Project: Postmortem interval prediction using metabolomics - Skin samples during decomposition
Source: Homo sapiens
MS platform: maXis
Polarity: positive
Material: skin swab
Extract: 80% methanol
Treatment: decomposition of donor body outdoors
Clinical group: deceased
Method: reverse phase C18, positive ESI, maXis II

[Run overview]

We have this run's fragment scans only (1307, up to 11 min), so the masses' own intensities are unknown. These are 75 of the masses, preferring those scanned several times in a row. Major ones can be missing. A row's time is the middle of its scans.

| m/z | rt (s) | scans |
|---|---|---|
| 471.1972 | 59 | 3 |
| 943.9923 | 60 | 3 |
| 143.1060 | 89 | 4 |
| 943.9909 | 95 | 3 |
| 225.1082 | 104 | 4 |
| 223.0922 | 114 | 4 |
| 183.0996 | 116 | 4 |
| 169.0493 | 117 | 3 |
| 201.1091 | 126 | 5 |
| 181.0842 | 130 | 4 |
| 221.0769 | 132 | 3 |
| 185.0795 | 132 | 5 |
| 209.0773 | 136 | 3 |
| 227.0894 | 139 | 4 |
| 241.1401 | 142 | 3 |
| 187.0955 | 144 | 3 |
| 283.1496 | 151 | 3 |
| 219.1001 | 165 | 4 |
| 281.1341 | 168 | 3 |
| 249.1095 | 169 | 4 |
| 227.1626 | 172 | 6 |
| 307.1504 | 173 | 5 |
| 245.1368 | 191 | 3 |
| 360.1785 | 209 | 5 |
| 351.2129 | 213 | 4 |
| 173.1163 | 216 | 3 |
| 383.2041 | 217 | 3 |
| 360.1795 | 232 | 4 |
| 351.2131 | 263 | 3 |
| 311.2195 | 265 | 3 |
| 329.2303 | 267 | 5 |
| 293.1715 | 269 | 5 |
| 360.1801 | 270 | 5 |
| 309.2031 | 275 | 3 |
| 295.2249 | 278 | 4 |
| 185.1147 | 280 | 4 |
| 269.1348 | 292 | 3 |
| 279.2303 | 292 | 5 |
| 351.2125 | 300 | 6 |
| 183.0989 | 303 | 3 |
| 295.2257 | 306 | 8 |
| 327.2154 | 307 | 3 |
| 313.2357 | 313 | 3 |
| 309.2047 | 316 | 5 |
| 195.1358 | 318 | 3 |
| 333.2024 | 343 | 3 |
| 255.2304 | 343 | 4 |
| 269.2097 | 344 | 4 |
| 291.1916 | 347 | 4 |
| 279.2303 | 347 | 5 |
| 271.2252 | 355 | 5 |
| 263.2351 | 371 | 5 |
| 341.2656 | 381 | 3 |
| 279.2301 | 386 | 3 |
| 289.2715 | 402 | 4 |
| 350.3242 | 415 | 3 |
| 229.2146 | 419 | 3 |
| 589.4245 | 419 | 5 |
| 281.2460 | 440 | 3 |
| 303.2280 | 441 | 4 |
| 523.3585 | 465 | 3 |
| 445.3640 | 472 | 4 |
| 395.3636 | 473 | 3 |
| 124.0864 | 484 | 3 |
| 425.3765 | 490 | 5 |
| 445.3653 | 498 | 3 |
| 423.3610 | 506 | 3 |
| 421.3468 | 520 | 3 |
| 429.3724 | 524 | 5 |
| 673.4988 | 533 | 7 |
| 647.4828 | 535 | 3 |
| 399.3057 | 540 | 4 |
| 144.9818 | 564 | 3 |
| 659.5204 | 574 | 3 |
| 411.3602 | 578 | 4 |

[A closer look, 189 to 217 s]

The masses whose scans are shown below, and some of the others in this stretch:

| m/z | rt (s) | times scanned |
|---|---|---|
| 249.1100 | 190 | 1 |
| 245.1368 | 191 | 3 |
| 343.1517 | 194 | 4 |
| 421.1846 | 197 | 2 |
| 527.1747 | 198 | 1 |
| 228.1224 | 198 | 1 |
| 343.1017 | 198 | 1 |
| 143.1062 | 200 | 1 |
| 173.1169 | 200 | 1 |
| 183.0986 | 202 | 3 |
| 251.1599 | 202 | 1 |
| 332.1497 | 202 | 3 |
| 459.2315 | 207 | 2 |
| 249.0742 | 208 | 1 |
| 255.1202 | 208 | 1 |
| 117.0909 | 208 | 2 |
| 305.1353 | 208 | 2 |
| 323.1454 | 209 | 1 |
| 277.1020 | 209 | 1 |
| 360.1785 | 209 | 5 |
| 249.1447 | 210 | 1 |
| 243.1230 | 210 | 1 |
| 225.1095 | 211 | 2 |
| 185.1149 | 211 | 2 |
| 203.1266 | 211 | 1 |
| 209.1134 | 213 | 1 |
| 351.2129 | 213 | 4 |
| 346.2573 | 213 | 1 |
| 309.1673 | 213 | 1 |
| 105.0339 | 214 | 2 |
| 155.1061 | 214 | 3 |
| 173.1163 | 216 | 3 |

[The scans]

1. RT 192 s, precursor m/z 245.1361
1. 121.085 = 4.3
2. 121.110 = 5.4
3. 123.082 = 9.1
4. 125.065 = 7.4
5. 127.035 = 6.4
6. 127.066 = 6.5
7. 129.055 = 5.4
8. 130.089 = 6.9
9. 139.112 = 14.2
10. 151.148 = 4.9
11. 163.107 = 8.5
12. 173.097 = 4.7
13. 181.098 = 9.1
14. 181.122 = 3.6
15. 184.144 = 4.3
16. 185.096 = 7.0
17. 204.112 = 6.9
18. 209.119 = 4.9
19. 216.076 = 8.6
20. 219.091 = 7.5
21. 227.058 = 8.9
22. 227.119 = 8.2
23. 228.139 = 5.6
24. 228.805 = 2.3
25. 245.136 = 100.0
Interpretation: Precursor loses CH2O2 + H2O to 181.122. Best ion formula, uncertain: C12H21O5+. A better scan would help confirm this.

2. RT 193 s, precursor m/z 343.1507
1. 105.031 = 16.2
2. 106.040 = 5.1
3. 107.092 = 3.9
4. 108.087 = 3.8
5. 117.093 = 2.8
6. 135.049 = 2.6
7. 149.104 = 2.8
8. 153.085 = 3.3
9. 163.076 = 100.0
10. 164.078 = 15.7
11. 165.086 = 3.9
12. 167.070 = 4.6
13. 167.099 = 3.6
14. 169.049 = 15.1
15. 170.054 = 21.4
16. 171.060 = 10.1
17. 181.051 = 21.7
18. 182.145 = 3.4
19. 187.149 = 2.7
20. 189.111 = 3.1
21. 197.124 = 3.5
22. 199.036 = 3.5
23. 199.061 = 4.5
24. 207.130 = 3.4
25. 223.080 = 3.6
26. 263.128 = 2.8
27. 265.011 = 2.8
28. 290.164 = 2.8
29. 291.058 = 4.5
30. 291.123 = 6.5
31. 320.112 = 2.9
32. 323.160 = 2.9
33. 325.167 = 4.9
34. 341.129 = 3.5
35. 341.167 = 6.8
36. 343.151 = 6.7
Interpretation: Fragments: 181.051 C9H9O4+, 163.076 C10H11O2+. [M+H]+ of C20H22O5; a weak lead is Di(propylene glycol) dibenzoate, CC(COCC(C)OC(=O)c1ccccc1)OC(=O)c1ccccc1 or something close to it.
Candidates for C20H22O5 [M+H]+, with the chance of each: Di(propylene glycol) dibenzoate, CC(COCC(C)OC(=O)c1ccccc1)OC(=O)c1ccccc1, p=43%; something else, p=57%

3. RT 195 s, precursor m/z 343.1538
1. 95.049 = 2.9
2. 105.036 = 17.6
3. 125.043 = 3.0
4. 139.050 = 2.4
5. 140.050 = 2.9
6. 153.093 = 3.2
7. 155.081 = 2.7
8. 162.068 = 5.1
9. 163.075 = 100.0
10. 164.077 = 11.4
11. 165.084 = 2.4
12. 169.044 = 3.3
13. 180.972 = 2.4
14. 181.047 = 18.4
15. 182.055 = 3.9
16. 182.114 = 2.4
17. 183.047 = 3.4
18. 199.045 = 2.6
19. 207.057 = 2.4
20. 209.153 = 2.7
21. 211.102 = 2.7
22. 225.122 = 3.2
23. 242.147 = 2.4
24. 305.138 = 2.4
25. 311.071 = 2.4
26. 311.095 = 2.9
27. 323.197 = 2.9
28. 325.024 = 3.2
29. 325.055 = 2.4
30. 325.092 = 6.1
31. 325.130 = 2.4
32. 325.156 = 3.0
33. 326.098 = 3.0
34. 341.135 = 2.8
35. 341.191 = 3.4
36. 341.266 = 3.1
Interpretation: [M+H]+ of C20H22O5; best candidate, uncertain: Di(propylene glycol) dibenzoate, CC(COCC(C)OC(=O)c1ccccc1)OC(=O)c1ccccc1. Likely class: Benzene and substituted derivatives.
Candidates for C20H22O5 [M+H]+, with the chance of each: Di(propylene glycol) dibenzoate, CC(COCC(C)OC(=O)c1ccccc1)OC(=O)c1ccccc1, p=60%; 2-(2-benzoyloxypropoxy)propyl benzoate, CC(COC(=O)c1ccccc1)OCC(C)OC(=O)c1ccccc1, p=7%; 3-(3-benzoyloxypropoxy)propyl benzoate, O=C(OCCCOCCCOC(=O)c1ccccc1)c1ccccc1, p=6%; something else, p=27%

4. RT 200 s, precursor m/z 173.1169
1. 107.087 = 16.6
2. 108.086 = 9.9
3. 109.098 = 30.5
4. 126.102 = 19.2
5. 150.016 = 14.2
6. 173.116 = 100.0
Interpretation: Best ion formula, uncertain: C9H17O3+.

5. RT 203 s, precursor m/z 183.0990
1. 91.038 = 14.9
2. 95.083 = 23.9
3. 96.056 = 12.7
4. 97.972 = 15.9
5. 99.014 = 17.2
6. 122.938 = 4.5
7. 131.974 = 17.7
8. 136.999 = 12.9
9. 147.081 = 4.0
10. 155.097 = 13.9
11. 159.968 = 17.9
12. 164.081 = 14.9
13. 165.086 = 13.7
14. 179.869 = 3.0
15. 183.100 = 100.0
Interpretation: Ion formula C10H15O3+; adduct and structure open. A better scan would help confirm this.

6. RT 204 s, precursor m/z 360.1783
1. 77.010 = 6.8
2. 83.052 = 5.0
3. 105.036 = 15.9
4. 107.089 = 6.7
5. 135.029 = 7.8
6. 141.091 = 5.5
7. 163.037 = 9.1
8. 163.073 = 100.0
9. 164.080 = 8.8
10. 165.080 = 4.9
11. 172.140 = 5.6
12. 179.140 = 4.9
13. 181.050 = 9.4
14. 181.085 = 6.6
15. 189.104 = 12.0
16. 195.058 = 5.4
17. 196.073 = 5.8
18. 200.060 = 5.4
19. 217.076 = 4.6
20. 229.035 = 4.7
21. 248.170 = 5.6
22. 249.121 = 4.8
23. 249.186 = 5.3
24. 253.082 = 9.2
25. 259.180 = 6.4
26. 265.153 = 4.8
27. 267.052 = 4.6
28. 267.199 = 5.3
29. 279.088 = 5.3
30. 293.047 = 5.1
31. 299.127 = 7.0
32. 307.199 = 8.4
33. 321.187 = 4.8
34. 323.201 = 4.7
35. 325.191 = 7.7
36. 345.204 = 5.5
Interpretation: Best ion formula, uncertain: C20H26NO5+. A better scan would help confirm this. Some main peaks are unassigned, so the spectrum may be mixed.

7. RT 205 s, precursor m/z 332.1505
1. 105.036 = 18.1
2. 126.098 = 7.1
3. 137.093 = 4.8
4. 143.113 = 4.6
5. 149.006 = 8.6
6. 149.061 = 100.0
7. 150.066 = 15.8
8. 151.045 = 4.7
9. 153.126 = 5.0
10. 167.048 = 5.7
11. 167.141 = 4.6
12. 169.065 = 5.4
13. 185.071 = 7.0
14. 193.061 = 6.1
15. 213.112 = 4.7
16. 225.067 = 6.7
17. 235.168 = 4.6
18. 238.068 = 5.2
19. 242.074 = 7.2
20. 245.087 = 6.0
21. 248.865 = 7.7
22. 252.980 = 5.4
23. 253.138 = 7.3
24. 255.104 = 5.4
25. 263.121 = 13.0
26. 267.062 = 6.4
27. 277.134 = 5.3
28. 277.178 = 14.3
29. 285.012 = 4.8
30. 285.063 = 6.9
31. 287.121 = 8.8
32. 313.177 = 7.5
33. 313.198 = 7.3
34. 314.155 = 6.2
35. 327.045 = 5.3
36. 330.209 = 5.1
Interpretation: [M+NH4]+ of C18H18O5, probably Diethylene glycol dibenzoate, O=C(OCCOCCOC(=O)c1ccccc1)c1ccccc1. A better scan would help confirm this.
Candidates for C18H18O5 [M+NH4]+, with the chance of each: Diethylene glycol dibenzoate, O=C(OCCOCCOC(=O)c1ccccc1)c1ccccc1, p=72%; something else, p=28%

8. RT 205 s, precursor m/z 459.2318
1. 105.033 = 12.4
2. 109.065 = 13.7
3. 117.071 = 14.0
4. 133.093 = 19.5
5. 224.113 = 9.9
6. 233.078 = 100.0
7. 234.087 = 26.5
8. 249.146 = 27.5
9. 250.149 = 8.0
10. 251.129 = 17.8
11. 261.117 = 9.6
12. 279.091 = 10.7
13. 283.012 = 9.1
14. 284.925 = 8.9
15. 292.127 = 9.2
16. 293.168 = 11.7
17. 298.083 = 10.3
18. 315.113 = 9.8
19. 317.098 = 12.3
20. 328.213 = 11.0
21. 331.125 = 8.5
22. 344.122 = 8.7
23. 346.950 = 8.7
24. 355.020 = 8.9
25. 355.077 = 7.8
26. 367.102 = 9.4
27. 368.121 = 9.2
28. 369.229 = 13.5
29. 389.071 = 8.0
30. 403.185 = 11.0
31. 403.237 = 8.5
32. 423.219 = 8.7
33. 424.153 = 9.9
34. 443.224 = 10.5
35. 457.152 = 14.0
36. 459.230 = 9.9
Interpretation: Best ion formula, uncertain: C26H35O7+. A better scan would help confirm this. Some main peaks are unassigned, so the spectrum may be mixed.

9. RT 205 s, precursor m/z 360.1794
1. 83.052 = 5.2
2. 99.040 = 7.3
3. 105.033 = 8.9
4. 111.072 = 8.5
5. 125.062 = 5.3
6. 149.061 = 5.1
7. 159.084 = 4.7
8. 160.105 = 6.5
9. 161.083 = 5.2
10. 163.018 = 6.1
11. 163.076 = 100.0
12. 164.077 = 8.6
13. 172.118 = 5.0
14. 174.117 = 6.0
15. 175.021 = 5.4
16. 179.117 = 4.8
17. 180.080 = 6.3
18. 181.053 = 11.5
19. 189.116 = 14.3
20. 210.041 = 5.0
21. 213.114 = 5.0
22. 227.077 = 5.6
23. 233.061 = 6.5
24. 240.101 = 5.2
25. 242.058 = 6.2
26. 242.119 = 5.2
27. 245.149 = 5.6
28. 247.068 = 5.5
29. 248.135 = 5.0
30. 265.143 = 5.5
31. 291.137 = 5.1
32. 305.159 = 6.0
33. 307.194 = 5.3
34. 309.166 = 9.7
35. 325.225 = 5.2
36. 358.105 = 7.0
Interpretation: Assigned product ions: 180.080 C13H10N+, 163.076 C10H11O2+, 105.033 C7H5O+. Best ion formula, uncertain: C20H26NO5+.
Candidates for C20H22O5 [M+NH4]+, with the chance of each: Di(propylene glycol) dibenzoate, CC(COCC(C)OC(=O)c1ccccc1)OC(=O)c1ccccc1, p=21%; something else, p=79%

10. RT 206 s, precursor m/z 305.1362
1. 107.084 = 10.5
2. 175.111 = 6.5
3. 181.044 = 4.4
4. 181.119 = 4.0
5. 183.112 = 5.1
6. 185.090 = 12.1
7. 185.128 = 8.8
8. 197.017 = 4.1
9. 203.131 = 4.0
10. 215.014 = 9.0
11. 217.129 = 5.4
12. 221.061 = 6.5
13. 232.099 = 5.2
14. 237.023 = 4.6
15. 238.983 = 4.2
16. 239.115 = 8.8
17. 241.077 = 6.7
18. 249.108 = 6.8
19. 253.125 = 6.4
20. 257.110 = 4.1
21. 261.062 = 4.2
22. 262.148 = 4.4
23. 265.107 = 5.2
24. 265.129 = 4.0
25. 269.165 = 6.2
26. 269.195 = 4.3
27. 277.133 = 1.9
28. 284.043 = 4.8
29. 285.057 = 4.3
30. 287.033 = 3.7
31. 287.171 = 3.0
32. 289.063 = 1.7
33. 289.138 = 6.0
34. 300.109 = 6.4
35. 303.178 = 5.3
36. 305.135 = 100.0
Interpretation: Best ion formula, uncertain: C15H22NaO5+. This ion alone may not settle the call.

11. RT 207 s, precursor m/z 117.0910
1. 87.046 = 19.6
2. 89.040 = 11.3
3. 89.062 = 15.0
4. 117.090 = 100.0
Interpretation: Ion formula C6H13O2+; adduct and structure open. A better scan would help confirm this.

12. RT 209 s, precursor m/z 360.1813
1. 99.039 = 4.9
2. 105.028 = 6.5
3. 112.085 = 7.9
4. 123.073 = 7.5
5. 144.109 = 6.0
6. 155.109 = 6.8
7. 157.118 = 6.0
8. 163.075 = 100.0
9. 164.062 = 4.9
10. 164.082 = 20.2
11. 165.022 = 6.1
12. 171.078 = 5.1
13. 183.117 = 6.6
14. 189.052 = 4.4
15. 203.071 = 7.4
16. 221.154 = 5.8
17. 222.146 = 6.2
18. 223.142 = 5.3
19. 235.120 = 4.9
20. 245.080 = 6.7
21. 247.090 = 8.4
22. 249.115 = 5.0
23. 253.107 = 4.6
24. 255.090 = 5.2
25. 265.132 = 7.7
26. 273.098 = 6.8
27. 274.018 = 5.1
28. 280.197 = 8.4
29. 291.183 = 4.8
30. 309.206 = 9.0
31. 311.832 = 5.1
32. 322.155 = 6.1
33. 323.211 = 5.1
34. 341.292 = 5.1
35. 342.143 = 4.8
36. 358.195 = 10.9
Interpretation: Likely Di(propylene glycol) dibenzoate, CC(COCC(C)OC(=O)c1ccccc1)OC(=O)c1ccccc1 or a close isomer (C20H22O5, [M+NH4]+). A better scan would help confirm this.
Candidates for C20H22O5 [M+NH4]+, with the chance of each: Di(propylene glycol) dibenzoate, CC(COCC(C)OC(=O)c1ccccc1)OC(=O)c1ccccc1, p=46%; 2-(2-benzoyloxypropoxy)propyl benzoate, CC(COC(=O)c1ccccc1)OCC(C)OC(=O)c1ccccc1, p=19%; 2-(1-benzoyloxypropan-2-yloxy)propyl benzoate, CC(COC(=O)c1ccccc1)OC(C)COC(=O)c1ccccc1, p=9%; 3-(3-benzoyloxypropoxy)propyl benzoate, O=C(OCCCOCCCOC(=O)c1ccccc1)c1ccccc1, p=8%; something else, p=18%

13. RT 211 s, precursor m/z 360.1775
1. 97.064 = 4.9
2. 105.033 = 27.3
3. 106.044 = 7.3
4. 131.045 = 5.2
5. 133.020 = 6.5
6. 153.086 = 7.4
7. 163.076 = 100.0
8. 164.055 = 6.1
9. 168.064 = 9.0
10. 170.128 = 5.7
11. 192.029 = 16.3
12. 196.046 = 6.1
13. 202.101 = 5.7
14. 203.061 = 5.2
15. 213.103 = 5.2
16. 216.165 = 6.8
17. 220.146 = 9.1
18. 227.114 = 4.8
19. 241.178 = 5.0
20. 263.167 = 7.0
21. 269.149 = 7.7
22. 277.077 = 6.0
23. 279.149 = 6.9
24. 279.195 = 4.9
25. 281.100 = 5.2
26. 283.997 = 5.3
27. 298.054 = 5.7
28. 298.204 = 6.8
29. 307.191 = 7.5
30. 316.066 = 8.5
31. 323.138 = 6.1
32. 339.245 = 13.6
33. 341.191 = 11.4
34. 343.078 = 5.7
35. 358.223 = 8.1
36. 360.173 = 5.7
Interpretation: Likely Di(propylene glycol) dibenzoate, CC(COCC(C)OC(=O)c1ccccc1)OC(=O)c1ccccc1 or a close isomer (C20H22O5, [M+NH4]+). A better scan would help confirm this.
Candidates for C20H22O5 [M+NH4]+, with the chance of each: Di(propylene glycol) dibenzoate, CC(COCC(C)OC(=O)c1ccccc1)OC(=O)c1ccccc1, p=46%; 2-(2-benzoyloxypropoxy)propyl benzoate, CC(COC(=O)c1ccccc1)OCC(C)OC(=O)c1ccccc1, p=19%; 2-(1-benzoyloxypropan-2-yloxy)propyl benzoate, CC(COC(=O)c1ccccc1)OC(C)COC(=O)c1ccccc1, p=9%; 3-(3-benzoyloxypropoxy)propyl benzoate, O=C(OCCCOCCCOC(=O)c1ccccc1)c1ccccc1, p=8%; something else, p=18%

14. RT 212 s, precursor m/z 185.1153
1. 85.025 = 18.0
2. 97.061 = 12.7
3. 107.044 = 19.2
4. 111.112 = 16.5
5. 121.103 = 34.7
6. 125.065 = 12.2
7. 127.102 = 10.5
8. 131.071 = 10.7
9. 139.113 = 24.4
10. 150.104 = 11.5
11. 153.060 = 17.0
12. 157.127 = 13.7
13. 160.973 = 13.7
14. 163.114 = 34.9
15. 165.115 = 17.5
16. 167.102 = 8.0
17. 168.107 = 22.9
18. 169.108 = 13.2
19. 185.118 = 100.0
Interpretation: Ion formula C10H17O3+; adduct and structure open. A better scan would help confirm this. Some main peaks are unassigned, so the spectrum may be mixed.

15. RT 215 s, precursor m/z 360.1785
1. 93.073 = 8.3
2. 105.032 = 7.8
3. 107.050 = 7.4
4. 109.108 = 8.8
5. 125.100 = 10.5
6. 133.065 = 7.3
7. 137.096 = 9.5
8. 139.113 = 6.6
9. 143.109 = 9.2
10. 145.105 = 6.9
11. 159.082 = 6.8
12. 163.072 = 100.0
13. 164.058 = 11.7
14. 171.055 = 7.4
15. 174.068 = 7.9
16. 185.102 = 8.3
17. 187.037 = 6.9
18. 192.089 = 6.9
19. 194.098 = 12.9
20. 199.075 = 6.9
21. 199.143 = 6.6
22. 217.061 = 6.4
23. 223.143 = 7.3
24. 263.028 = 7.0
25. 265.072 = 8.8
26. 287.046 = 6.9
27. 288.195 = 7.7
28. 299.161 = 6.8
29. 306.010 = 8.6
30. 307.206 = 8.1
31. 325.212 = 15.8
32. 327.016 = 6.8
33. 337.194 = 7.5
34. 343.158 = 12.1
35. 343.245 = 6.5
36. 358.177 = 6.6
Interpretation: Best ion formula, uncertain: C20H26NO5+. A better scan would help confirm this. Some main peaks are unassigned, so the spectrum may be mixed.

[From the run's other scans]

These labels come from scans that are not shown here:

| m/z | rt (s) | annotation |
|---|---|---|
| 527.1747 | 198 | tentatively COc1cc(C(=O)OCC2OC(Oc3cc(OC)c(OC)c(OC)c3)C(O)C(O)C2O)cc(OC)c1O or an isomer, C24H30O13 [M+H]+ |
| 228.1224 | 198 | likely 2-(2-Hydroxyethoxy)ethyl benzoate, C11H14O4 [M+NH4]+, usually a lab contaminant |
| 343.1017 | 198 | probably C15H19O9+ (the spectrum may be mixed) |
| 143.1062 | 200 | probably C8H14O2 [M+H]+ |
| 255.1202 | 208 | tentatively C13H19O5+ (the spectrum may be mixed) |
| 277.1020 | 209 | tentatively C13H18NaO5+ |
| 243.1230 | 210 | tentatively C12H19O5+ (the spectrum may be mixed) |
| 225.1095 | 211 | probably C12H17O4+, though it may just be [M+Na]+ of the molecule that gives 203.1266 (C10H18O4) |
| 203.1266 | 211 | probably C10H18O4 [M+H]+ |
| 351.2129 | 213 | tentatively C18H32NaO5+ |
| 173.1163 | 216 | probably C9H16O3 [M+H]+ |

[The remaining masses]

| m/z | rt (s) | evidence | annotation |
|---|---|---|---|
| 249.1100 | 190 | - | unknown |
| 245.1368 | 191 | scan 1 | tentatively C12H21O5+ |
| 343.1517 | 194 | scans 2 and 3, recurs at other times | tentatively Di(propylene glycol) dibenzoate or an isomer, C20H22O5 [M+H]+, usually a lab contaminant (perhaps background, or a peak's tail) |
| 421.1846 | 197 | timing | probably [2M+H]+ of the molecule that gives 228.1224 (likely 2-(2-Hydroxyethoxy)ethyl benzoate), usually a lab contaminant |
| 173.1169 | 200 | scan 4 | tentatively C9H17O3+ |
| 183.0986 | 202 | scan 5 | probably C10H15O3+ |
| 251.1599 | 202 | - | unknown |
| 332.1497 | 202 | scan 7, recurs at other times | likely Diethylene glycol dibenzoate, C18H18O5 [M+NH4]+, usually a lab contaminant (perhaps background, or a peak's tail) |
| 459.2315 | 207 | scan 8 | tentatively C26H35O7+ (the spectrum may be mixed) |
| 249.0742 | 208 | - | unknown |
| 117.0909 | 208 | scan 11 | probably C6H13O2+ |
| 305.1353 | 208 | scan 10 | tentatively C15H22NaO5+ |
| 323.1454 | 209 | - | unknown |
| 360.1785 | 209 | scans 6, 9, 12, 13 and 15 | likely Di(propylene glycol) dibenzoate or an isomer, C20H22O5 [M+NH4]+, usually a lab contaminant |
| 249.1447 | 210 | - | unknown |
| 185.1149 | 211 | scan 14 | probably C10H17O3+ (the spectrum may be mixed) |
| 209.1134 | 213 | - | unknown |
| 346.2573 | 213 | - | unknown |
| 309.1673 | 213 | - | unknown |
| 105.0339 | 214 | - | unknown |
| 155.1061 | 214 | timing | probably [M+H-H2O]+ of the molecule that gives 173.1163 (C9H16O3) |

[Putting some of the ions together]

- At 198 s, 2 masses probably come from one molecule, likely 2-(2-Hydroxyethoxy)ethyl benzoate (C11H14O4), usually a lab contaminant: 228.1224 [M+NH4]+ and 421.1846 [2M+H]+.
- At 216 s, 2 masses probably come from one molecule, C9H16O3: 173.1163 [M+H]+ and 155.1061 [M+H-H2O]+.